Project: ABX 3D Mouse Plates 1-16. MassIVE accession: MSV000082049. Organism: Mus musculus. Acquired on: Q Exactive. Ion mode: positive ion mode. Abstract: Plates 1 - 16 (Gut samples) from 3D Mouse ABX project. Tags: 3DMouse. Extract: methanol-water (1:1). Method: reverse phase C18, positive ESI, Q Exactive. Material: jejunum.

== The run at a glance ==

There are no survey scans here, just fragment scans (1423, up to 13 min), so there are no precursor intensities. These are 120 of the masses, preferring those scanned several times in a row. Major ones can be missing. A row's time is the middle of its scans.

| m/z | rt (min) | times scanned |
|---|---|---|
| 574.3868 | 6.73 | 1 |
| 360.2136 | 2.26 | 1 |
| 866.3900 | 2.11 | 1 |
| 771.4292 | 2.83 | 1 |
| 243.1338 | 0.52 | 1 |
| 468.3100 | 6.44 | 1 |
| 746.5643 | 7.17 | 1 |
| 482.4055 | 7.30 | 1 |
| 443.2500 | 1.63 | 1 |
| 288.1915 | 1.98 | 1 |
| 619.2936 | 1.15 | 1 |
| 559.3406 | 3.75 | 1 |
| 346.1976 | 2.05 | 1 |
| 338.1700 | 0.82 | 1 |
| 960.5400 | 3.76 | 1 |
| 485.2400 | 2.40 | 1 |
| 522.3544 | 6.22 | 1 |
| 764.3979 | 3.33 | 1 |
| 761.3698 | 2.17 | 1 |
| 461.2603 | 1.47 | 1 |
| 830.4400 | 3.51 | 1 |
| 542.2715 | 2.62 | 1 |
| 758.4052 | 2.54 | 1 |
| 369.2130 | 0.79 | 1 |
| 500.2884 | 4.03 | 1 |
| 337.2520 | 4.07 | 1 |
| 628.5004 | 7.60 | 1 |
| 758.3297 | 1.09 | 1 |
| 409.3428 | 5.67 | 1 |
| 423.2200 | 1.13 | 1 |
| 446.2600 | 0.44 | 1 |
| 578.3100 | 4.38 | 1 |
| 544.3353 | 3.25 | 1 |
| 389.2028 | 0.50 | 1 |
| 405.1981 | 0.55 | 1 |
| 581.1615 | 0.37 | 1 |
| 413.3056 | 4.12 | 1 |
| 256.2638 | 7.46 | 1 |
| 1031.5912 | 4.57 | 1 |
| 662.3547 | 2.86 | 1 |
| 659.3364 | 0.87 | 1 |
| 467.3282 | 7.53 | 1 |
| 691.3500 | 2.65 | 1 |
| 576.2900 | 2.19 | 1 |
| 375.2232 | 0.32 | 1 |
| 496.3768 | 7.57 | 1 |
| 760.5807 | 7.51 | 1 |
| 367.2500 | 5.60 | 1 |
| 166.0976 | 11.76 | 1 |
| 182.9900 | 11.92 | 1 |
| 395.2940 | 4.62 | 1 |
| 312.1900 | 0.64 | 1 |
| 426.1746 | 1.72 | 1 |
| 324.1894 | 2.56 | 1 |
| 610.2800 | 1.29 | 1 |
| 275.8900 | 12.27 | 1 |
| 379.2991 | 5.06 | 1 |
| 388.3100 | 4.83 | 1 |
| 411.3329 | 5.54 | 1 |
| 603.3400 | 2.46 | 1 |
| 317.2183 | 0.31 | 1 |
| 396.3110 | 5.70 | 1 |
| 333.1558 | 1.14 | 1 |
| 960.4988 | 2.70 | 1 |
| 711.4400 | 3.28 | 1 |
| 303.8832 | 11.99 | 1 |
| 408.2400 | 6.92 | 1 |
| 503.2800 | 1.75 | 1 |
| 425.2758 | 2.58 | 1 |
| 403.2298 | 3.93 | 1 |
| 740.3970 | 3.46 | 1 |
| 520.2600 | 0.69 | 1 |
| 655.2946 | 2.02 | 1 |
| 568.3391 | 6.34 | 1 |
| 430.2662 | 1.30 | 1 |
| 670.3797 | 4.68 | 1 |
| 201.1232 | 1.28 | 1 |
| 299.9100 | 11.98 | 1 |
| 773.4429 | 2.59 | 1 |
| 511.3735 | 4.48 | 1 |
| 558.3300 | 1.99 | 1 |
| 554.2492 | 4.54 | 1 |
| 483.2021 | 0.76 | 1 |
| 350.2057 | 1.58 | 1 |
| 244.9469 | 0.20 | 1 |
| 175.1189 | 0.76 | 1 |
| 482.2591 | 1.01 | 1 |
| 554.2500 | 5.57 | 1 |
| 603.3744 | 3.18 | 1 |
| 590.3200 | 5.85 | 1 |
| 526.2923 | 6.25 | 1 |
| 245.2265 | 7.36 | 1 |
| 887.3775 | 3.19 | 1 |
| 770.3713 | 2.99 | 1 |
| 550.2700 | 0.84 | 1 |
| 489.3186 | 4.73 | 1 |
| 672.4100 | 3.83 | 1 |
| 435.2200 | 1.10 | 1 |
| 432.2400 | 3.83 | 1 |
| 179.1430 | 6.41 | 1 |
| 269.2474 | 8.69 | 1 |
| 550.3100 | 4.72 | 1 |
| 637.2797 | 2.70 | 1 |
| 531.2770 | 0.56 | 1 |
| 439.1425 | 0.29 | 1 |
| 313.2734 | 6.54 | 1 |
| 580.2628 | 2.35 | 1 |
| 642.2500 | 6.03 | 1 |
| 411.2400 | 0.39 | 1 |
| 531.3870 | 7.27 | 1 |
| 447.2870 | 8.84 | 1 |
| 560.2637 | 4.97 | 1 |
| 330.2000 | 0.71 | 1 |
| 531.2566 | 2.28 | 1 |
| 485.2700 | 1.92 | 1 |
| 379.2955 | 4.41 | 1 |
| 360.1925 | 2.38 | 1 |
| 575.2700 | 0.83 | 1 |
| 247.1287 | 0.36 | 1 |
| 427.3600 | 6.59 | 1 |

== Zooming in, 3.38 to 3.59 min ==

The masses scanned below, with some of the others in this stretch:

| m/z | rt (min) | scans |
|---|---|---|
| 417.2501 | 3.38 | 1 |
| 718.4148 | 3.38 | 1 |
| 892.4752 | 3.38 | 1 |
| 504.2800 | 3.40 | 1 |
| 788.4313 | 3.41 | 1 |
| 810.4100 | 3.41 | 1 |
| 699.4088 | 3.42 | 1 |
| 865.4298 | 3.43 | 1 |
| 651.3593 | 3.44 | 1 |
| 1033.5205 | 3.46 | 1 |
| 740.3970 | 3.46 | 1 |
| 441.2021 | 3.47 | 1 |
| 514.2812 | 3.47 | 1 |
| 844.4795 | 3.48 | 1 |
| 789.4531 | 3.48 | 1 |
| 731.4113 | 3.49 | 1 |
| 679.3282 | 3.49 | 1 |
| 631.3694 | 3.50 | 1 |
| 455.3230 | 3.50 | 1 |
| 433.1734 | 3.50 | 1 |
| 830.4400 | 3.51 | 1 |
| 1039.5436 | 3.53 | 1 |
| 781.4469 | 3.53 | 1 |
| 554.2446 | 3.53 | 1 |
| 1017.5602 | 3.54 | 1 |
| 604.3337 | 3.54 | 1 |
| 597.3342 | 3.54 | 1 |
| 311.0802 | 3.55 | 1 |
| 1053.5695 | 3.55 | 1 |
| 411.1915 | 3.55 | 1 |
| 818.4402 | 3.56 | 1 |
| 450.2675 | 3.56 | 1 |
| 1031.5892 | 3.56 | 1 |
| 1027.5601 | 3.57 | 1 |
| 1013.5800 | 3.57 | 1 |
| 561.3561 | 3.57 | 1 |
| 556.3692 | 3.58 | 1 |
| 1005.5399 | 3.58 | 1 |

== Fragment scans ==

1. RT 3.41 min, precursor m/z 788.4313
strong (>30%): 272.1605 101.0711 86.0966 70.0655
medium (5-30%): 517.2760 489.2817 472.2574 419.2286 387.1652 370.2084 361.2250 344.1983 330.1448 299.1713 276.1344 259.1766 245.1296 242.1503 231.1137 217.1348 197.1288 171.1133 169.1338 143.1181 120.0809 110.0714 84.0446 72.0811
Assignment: Ion C37H58N9O10+, likely [M+H]+ of C37H57N9O10; structure open. Confidence 0.80. Class: Polypeptides.
Peak formulas, by exact mass: 330.1448 C17H20N3O4+ | 276.1344 C14H18N3O3+ | 272.1605 C12H22N3O4+ | 259.1766 C11H23N4O3+ | 245.1296 C14H17N2O2+ | 242.1503 C11H20N3O3+ | 231.1137 C13H15N2O2+ | 217.1348 C13H17N2O+ | 197.1288 C10H17N2O2+ | 171.1133 C8H15N2O2+ | 169.1338 C9H17N2O+ | 143.1181 C7H15N2O+ | 120.0809 C8H10N+ | 110.0714 C5H8N3+ | 101.0711 C4H9N2O+ | 86.0966 C5H12N+ | 84.0446 C4H6NO+ | 72.0811 C4H10N+ | 70.0655 C4H8N+

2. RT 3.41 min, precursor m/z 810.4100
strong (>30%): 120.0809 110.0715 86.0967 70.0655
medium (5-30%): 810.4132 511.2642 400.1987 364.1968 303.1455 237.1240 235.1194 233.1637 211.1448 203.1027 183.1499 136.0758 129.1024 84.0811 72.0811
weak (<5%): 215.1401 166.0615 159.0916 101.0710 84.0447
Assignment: Ion C37H57N9NaO10+, likely [M+Na]+ of C37H57N9O10; structure open. Another ion of the same compound would help confirm this. Confidence 0.73.
Peak formulas, by exact mass: 810.4132 precursor | 303.1455 C15H19N4O3+ | 237.1240 C12H17N2O3+ | 235.1194 C11H15N4O2+ | 211.1448 C11H19N2O2+ | 183.1499 C10H19N2O+ | 166.0615 C7H8N3O2+ | 159.0916 C10H11N2+ | 136.0758 C8H10NO+ | 120.0809 C8H10N+ | 110.0715 C5H8N3+ | 101.0710 C4H9N2O+ | 86.0967 C5H12N+ | 84.0811 C5H10N+ | 84.0447 C4H6NO+ | 72.0811 C4H10N+ | 70.0655 C4H8N+

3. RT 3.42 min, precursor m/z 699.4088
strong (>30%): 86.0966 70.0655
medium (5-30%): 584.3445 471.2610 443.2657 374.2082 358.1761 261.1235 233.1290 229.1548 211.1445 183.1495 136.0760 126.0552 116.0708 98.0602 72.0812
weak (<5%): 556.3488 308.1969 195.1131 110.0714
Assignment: Ion C36H55N6O8+, likely [M+H]+ of C36H54N6O8; structure open. Confidence 0.85. Class: Polypeptides.
Peak formulas, by exact mass: 584.3445 C31H46N5O6+ | 556.3488 C30H46N5O5+ | 471.2610 C25H35N4O5+ | 374.2082 C20H28N3O4+ | 358.1761 C19H24N3O4+ | 308.1969 C16H26N3O3+ | 261.1235 C14H17N2O3+ | 233.1290 C13H17N2O2+ | 229.1548 C11H21N2O3+ | 211.1445 C11H19N2O2+ | 195.1131 C10H15N2O2+ | 183.1495 C10H19N2O+ | 136.0760 C8H10NO+ | 126.0552 C6H8NO2+ | 116.0708 C5H10NO2+ | 110.0714 C5H8N3+ | 98.0602 C5H8NO+ | 86.0966 C5H12N+ | 72.0812 C4H10N+ | 70.0655 C4H8N+

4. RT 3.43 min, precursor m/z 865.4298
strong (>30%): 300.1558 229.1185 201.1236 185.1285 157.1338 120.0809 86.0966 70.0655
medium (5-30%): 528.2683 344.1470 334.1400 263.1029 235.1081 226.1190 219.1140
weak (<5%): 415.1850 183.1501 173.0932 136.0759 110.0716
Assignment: Ion formula probably C39H61N8O14+. Confidence 0.65.
Peak formulas, by exact mass: 263.1029 C13H15N2O4+ | 235.1081 C12H15N2O3+ | 229.1185 C10H17N2O4+ | 226.1190 C10H16N3O3+ | 219.1140 C12H15N2O2+ | 201.1236 C9H17N2O3+ | 185.1285 C9H17N2O2+ | 183.1501 C10H19N2O+ | 173.0932 C7H13N2O3+ | 157.1338 C8H17N2O+ | 136.0759 C8H10NO+ | 120.0809 C8H10N+ | 110.0716 C5H8N3+ | 86.0966 C5H12N+ | 70.0655 C4H8N+

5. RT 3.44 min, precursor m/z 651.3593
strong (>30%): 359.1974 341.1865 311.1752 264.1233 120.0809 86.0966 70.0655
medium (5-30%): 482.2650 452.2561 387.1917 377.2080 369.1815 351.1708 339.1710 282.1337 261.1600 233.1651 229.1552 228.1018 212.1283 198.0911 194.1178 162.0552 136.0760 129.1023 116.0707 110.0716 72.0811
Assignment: Ion formula probably C32H51N4O10+. Confidence 0.64.
Peak formulas, by exact mass: 452.2561 C28H36O5+• | 387.1917 C21H27N2O5+ | 377.2080 C20H29N2O5+ | 369.1815 C21H25N2O4+ | 359.1974 C20H27N2O4+ | 351.1708 C21H23N2O3+ | 341.1865 C20H25N2O3+ | 339.1710 C20H23N2O3+ | 311.1752 C19H23N2O2+ | 282.1337 C14H20NO5+ | 264.1233 C14H18NO4+ | 261.1600 C15H21N2O2+ | 233.1651 C14H21N2O+ | 229.1552 C11H21N2O3+ | 228.1018 C14H14NO2+ | 212.1283 C11H18NO3+ | 198.0911 C13H12NO+ | 194.1178 C11H16NO2+ | 162.0552 C9H8NO2+ | 136.0760 C8H10NO+ | 120.0809 C8H10N+ | 116.0707 C5H10NO2+ | 110.0716 C5H8N3+ | 86.0966 C5H12N+ | 72.0811 C4H10N+ | 70.0655 C4H8N+

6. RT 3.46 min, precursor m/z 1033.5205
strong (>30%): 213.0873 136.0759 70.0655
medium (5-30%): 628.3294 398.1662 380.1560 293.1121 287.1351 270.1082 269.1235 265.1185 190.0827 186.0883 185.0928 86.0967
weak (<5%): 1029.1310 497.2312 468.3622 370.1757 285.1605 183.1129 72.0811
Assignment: Ion C47H73N10O16+, likely [M+H]+ of C47H72N10O16; structure open. Confidence 0.87.
Peak formulas, by exact mass: 370.1757 C20H24N3O4+ | 285.1605 C17H21N2O2+ | 270.1082 C11H16N3O5+ | 265.1185 C13H17N2O4+ | 213.0873 C9H13N2O4+ | 190.0827 C6H12N3O4+ | 186.0883 C7H12N3O3+ | 185.0928 C8H13N2O3+ | 183.1129 C9H15N2O2+ | 136.0759 C8H10NO+ | 86.0967 C5H12N+ | 72.0811 C4H10N+ | 70.0655 C4H8N+

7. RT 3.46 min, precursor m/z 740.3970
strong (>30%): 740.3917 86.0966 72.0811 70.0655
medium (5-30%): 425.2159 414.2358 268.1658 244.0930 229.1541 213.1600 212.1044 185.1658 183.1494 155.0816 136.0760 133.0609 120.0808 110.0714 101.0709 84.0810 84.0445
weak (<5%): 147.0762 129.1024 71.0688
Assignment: Ion formula probably C35H55N7NaO9+. Another ion of the same compound would help confirm this. Confidence 0.50.
Peak formulas, by exact mass: 740.3917 precursor | 268.1658 C13H22N3O3+ | 229.1541 C11H21N2O3+ | 213.1600 C11H21N2O2+ | 212.1044 C12H15NNaO+ | 185.1658 C10H21N2O+ | 183.1494 C10H19N2O+ | 155.0816 C7H11N2O2+ | 147.0762 C5H11N2O3+ | 136.0760 C8H10NO+ | 133.0609 C4H9N2O3+ | 120.0808 C8H10N+ | 110.0714 C5H8N3+ | 101.0709 C4H9N2O+ | 86.0966 C5H12N+ | 84.0810 C5H10N+ | 84.0445 C4H6NO+ | 72.0811 C4H10N+ | 70.0655 C4H8N+

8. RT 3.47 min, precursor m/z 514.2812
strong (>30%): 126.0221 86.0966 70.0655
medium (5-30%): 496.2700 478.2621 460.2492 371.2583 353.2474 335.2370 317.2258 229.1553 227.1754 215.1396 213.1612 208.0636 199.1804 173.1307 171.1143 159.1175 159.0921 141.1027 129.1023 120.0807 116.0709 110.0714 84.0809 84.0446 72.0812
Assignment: Ion C26H44NO7S+, likely [M+H]+ of C26H43NO7S; structure open. This scan alone may not settle the call. Confidence 0.75.
Candidates for C26H43NO7S [M+H]+, with the chance of each: 7-oxo-taurodeoxycholate, CC(CCC(=O)NCCS(=O)(=O)O)C1CCC2C3C(=O)CC4CC(O)CCC4(C)C3CC(O)C12C 0.13 | CC(CCC(=O)NCCS(=O)(=O)O)C1CCC2C3C(=O)C(O)C4CC(O)CCC4(C)C3CCC12C (in silico) 0.03 | something else 0.84
Peak formulas, by exact mass: 478.2621 C26H40NO5S+ loss of 2 H2O | 371.2583 C24H35O3+ | 353.2474 C24H33O2+ | 335.2370 C24H31O+ | 317.2258 C24H29+ | 208.0636 C7H14NO4S+ | 159.1175 C12H15+ | 126.0221 C2H8NO3S+ | 120.0807 C8H10N+ | 116.0709 C5H10NO2+ | 86.0966 C5H12N+ | 84.0809 C5H10N+ | 84.0446 C4H6NO+ | 72.0812 C4H10N+ | 70.0655 C4H8N+

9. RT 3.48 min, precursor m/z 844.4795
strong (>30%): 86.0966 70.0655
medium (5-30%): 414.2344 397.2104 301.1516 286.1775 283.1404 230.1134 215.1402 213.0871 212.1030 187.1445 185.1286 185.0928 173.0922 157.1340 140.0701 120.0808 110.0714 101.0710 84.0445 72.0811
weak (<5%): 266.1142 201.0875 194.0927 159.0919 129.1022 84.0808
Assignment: Low-mass fragments fit 173.0922 C7H13N2O3+, 157.1340 C8H17N2O+, 120.0808 C8H10N+, 110.0714 C5H8N3+, 101.0710 C4H9N2O+, 86.0966 C5H12N+, 84.0445 C4H6NO+, 72.0811 C4H10N+, 70.0655 C4H8N+. Often a marker: 86.0966 (leucine or isoleucine immonium), 70.0655 (proline immonium); isomers are possible. No confident formula. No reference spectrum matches.

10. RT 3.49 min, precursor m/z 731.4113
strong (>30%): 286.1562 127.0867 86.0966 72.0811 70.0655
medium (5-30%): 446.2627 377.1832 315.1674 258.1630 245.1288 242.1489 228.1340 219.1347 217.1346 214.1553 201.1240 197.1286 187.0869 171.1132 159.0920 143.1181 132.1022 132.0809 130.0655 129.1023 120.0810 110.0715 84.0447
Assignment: Low-mass fragments fit 171.1132 C8H15N2O2+, 159.0920 C10H11N2+, 143.1181 C7H15N2O+, 132.1022 C6H14NO2+, 132.0809 C9H10N+, 130.0655 C9H8N+, 127.0867 C6H11N2O+, 120.0810 C8H10N+, 110.0715 C5H8N3+, 86.0966 C5H12N+, 84.0447 C4H6NO+, 72.0811 C4H10N+, 70.0655 C4H8N+. Often a marker: 159.0920 (tryptophan immonium), 120.0810 (phenylalanine immonium), 86.0966 (leucine or isoleucine immonium); isomers are possible. Formula candidates: C39H59N2O11+, score 0.12. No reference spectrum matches.

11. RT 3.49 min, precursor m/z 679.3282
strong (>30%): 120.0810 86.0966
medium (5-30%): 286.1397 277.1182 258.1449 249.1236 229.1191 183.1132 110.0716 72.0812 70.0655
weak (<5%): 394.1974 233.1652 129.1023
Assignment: Low-mass fragments fit 120.0810 C8H10N+, 110.0716 C5H8N3+, 86.0966 C5H12N+, 72.0812 C4H10N+, 70.0655 C4H8N+. Often a marker: 120.0810 (phenylalanine immonium), 86.0966 (leucine or isoleucine immonium), 70.0655 (proline immonium); isomers are possible. No confident formula. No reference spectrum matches.

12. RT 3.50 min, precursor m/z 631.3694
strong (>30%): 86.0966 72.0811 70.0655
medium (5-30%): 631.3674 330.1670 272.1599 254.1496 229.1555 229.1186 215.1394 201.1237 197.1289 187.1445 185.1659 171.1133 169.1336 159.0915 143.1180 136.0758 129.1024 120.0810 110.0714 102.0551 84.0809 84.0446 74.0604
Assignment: Ion formula probably C28H51N6O10+. Confidence 0.69.
Peak formulas, by exact mass: 631.3674 precursor | 330.1670 C14H24N3O6+ | 272.1599 C12H22N3O4+ | 254.1496 C12H20N3O3+ | 229.1555 C11H21N2O3+ | 229.1186 C10H17N2O4+ | 215.1394 C10H19N2O3+ | 201.1237 C9H17N2O3+ | 197.1289 C10H17N2O2+ | 187.1445 C9H19N2O2+ | 185.1659 C10H21N2O+ | 171.1133 C8H15N2O2+ | 169.1336 C9H17N2O+ | 159.0915 C10H11N2+ | 143.1180 C7H15N2O+ | 136.0758 C8H10NO+ | 120.0810 C8H10N+ | 110.0714 C5H8N3+ | 102.0551 C4H8NO2+ | 86.0966 C5H12N+ | 84.0809 C5H10N+ | 84.0446 C4H6NO+ | 74.0604 C3H8NO+ | 72.0811 C4H10N+ | 70.0655 C4H8N+

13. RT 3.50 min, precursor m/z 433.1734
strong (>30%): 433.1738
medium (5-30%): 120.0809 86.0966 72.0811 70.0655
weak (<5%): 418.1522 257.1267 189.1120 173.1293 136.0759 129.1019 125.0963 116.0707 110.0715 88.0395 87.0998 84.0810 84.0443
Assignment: Ion formula probably C23H26N2NaO5+. Confidence 0.70.
Peak formulas, by exact mass: 433.1738 precursor | 257.1267 C13H18N2NaO2+ | 189.1120 C9H17O4+ | 136.0759 C8H10NO+ | 125.0963 C8H13O+ | 120.0809 C8H10N+ | 116.0707 C5H10NO2+ | 88.0395 C3H6NO2+ | 86.0966 C5H12N+ | 84.0810 C5H10N+ | 84.0443 C4H6NO+ | 72.0811 C4H10N+ | 70.0655 C4H8N+

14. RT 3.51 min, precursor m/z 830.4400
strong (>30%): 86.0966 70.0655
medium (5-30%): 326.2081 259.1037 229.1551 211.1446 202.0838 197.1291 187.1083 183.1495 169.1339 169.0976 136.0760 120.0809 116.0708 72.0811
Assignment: Ion formula probably C39H60N9O11+. This scan alone may not settle the call. Confidence 0.77.
Peak formulas, by exact mass: 229.1551 C11H21N2O3+ | 211.1446 C11H19N2O2+ | 202.0838 C8H8N7+ | 197.1291 C10H17N2O2+ | 187.1083 C8H15N2O3+ | 183.1495 C10H19N2O+ | 169.1339 C9H17N2O+ | 169.0976 C8H13N2O2+ | 136.0760 C8H10NO+ | 120.0809 C8H10N+ | 116.0708 C5H10NO2+ | 86.0966 C5H12N+ | 72.0811 C4H10N+ | 70.0655 C4H8N+

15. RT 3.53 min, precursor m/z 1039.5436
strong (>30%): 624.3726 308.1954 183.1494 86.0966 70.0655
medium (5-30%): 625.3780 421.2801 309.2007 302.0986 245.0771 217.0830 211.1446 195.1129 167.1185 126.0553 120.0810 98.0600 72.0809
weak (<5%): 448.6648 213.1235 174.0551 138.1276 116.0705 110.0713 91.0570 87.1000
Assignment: Ion formula probably C50H75N10O14+. This scan alone may not settle the call. Confidence 0.72.
Peak formulas, by exact mass: 308.1954 C12H22N9O+ | 245.0771 C9H13N2O6+ | 213.1235 C10H17N2O3+ | 211.1446 C11H19N2O2+ | 195.1129 C10H15N2O2+ | 183.1494 C10H19N2O+ | 174.0551 C10H8NO2+ | 167.1185 C9H15N2O+ | 138.1276 C9H16N+ | 126.0553 C6H8NO2+ | 120.0810 C8H10N+ | 116.0705 C5H10NO2+ | 110.0713 C5H8N3+ | 98.0600 C5H8NO+ | 86.0966 C5H12N+ | 72.0809 C4H10N+ | 70.0655 C4H8N+

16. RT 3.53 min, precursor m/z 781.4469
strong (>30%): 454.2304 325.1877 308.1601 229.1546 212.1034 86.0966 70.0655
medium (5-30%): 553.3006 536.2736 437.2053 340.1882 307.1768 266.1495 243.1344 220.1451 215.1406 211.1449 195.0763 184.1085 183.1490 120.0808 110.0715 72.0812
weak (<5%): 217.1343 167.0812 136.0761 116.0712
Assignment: Low-mass fragments fit 120.0808 C8H10N+, 110.0715 C5H8N3+, 86.0966 C5H12N+, 72.0812 C4H10N+, 70.0655 C4H8N+. Often a marker: 86.0966 (leucine or isoleucine immonium), 70.0655 (proline immonium); isomers are possible. No confident formula. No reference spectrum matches.

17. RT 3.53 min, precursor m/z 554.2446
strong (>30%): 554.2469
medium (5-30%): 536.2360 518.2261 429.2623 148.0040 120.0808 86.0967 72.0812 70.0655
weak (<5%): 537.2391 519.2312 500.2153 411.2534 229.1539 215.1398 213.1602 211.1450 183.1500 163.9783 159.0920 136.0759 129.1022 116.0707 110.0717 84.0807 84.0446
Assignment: Precursor loses H2O to 536.2360. Low-mass fragments fit 159.0920 C10H11N2+, 120.0808 C8H10N+, 116.0707 C5H10NO2+, 86.0967 C5H12N+, 72.0812 C4H10N+, 70.0655 C4H8N+. Often a marker: 159.0920 (tryptophan immonium), 120.0808 (phenylalanine immonium), 70.0655 (proline immonium); isomers are possible. No confident formula. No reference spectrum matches.

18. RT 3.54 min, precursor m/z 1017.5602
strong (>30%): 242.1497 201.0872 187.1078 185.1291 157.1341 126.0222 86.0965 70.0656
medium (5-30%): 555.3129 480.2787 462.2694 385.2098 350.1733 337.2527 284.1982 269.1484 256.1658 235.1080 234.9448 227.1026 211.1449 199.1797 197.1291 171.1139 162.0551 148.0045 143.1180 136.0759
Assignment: Low-mass fragments fit 157.1341 C8H17N2O+, 143.1180 C7H15N2O+, 136.0759 C8H10NO+, 86.0965 C5H12N+, 70.0656 C4H8N+. Often a marker: 86.0965 (leucine or isoleucine immonium), 70.0656 (proline immonium); isomers are possible. No confident formula. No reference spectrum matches.

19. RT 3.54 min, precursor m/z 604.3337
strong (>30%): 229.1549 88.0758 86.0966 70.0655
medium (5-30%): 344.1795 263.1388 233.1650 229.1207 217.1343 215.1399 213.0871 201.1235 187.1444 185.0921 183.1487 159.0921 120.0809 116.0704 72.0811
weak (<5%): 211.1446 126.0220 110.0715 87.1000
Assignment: Low-mass fragments fit 159.0921 C10H11N2+, 120.0809 C8H10N+, 116.0704 C5H10NO2+, 88.0758 C4H10NO+, 86.0966 C5H12N+, 72.0811 C4H10N+, 70.0655 C4H8N+. Often a marker: 120.0809 (phenylalanine immonium), 86.0966 (leucine or isoleucine immonium), 70.0655 (proline immonium); isomers are possible. Formula candidates: C30H46N5O8+, score 0.08. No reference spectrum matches.

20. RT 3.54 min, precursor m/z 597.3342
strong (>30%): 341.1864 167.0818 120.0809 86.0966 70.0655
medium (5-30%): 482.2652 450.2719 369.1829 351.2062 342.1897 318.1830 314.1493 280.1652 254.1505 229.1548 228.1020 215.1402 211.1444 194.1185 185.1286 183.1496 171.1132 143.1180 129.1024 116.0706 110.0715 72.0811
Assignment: Low-mass fragments fit 171.1132 C8H15N2O2+, 167.0818 C8H11N2O2+, 143.1180 C7H15N2O+, 120.0809 C8H10N+, 116.0706 C5H10NO2+, 110.0715 C5H8N3+, 86.0966 C5H12N+, 72.0811 C4H10N+, 70.0655 C4H8N+. Often a marker: 120.0809 (phenylalanine immonium), 86.0966 (leucine or isoleucine immonium), 70.0655 (proline immonium); isomers are possible. No confident formula. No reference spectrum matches.

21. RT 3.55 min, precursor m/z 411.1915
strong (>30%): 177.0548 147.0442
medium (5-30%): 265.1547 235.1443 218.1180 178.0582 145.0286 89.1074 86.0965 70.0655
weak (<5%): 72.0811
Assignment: Likely COc1cc(C=CC(=O)NCCCCNC(=O)C=Cc2ccc(O)cc2)ccc1O (C23H26N2O5, [M+H]+). Confidence 0.71. Class: Cinnamic acids and derivatives.
Candidates for C23H26N2O5 [M+H]+, with the chance of each: COc1cc(C=CC(=O)NCCCCNC(=O)C=Cc2ccc(O)cc2)ccc1O 0.71 | Coumaroyl feruloylputrescine, COc1cc(C=CC(=O)N(CCCCN)C(=O)C=Cc2ccc(O)cc2)ccc1O 0.04 | something else 0.25
Peak formulas, by exact mass: 265.1547 C14H21N2O3+ | 235.1443 C13H19N2O2+ (*NCCCCNC(=O)C=Cc1ccc(O)cc1) | 218.1180 C13H16NO2+ (*CCCCNC(=O)C=Cc1ccc(O)cc1) | 177.0548 C10H9O3+ feruloyl acylium | 147.0442 C9H7O2+ coumaroyl acylium | 145.0286 C9H5O2+ | 89.1074 C4H13N2+ | 86.0965 C5H12N+ | 72.0811 C4H10N+ | 70.0655 C4H8N+

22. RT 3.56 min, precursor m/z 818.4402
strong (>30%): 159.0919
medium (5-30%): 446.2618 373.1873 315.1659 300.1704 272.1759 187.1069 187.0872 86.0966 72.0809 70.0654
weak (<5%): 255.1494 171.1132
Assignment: Ion formula probably C38H60N9O11+. Confidence 0.53.
Peak formulas, by exact mass: 300.1704 C17H22N3O2+ | 272.1759 C16H22N3O+ | 255.1494 C16H19N2O+ | 187.0872 C11H11N2O+ | 171.1132 C8H15N2O2+ | 159.0919 C10H11N2+ | 86.0966 C5H12N+ | 72.0809 C4H10N+ | 70.0654 C4H8N+

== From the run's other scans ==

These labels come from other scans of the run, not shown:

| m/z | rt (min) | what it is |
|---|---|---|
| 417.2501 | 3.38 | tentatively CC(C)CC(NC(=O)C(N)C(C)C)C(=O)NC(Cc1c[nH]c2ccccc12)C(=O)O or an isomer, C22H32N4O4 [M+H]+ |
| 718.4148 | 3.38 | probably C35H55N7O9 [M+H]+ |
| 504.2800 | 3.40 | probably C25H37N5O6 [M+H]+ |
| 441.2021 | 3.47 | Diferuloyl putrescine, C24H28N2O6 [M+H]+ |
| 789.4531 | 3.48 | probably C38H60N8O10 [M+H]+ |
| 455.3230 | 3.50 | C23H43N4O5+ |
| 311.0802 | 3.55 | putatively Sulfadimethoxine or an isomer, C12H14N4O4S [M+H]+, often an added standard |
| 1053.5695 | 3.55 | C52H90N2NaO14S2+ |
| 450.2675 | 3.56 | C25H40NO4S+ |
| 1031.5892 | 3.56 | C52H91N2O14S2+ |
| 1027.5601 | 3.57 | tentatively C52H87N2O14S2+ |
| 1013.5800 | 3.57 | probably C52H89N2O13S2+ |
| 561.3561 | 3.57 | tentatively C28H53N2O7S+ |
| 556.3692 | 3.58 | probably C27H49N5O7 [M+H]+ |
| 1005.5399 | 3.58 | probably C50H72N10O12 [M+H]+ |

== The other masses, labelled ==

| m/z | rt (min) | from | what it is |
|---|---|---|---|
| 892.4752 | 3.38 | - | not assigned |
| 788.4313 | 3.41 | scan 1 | probably C37H57N9O10 [M+H]+ |
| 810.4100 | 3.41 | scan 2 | probably C37H57N9O10 [M+Na]+ |
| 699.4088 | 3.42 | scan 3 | probably C36H54N6O8 [M+H]+ |
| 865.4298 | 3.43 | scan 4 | tentatively C39H61N8O14+ |
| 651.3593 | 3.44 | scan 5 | tentatively C32H51N4O10+ |
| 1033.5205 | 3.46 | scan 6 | probably C47H72N10O16 [M+H]+ |
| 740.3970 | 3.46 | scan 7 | tentatively C35H55N7NaO9+ |
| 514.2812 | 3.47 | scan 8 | probably C26H43NO7S [M+H]+ |
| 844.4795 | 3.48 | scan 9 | not assigned |
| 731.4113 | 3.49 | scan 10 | not assigned |
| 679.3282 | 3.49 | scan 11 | not assigned |
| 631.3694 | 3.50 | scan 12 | tentatively C28H51N6O10+ |
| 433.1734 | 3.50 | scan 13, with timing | probably [M+Na]+ of the molecule that gives 411.1915 (C23H26N2O5) |
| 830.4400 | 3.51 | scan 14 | tentatively C39H60N9O11+ |
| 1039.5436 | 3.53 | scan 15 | tentatively C50H75N10O14+ |
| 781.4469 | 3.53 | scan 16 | not assigned |
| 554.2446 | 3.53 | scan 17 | not assigned |
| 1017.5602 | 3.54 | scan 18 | not assigned |
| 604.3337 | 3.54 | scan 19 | not assigned |
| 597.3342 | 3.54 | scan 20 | not assigned |
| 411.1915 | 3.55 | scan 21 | likely COc1cc(C=CC(=O)NCCCCNC(=O)C=Cc2ccc(O)cc2)ccc1O, C23H26N2O5 [M+H]+ |
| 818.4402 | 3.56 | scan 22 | tentatively C38H60N9O11+ |

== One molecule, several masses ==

- At 3.55 min, 2 masses probably come from one molecule, likely COc1cc(C=CC(=O)NCCCCNC(=O)C=Cc2ccc(O)cc2)ccc1O (C23H26N2O5): 411.1915 [M+H]+ and 433.1734 [M+Na]+.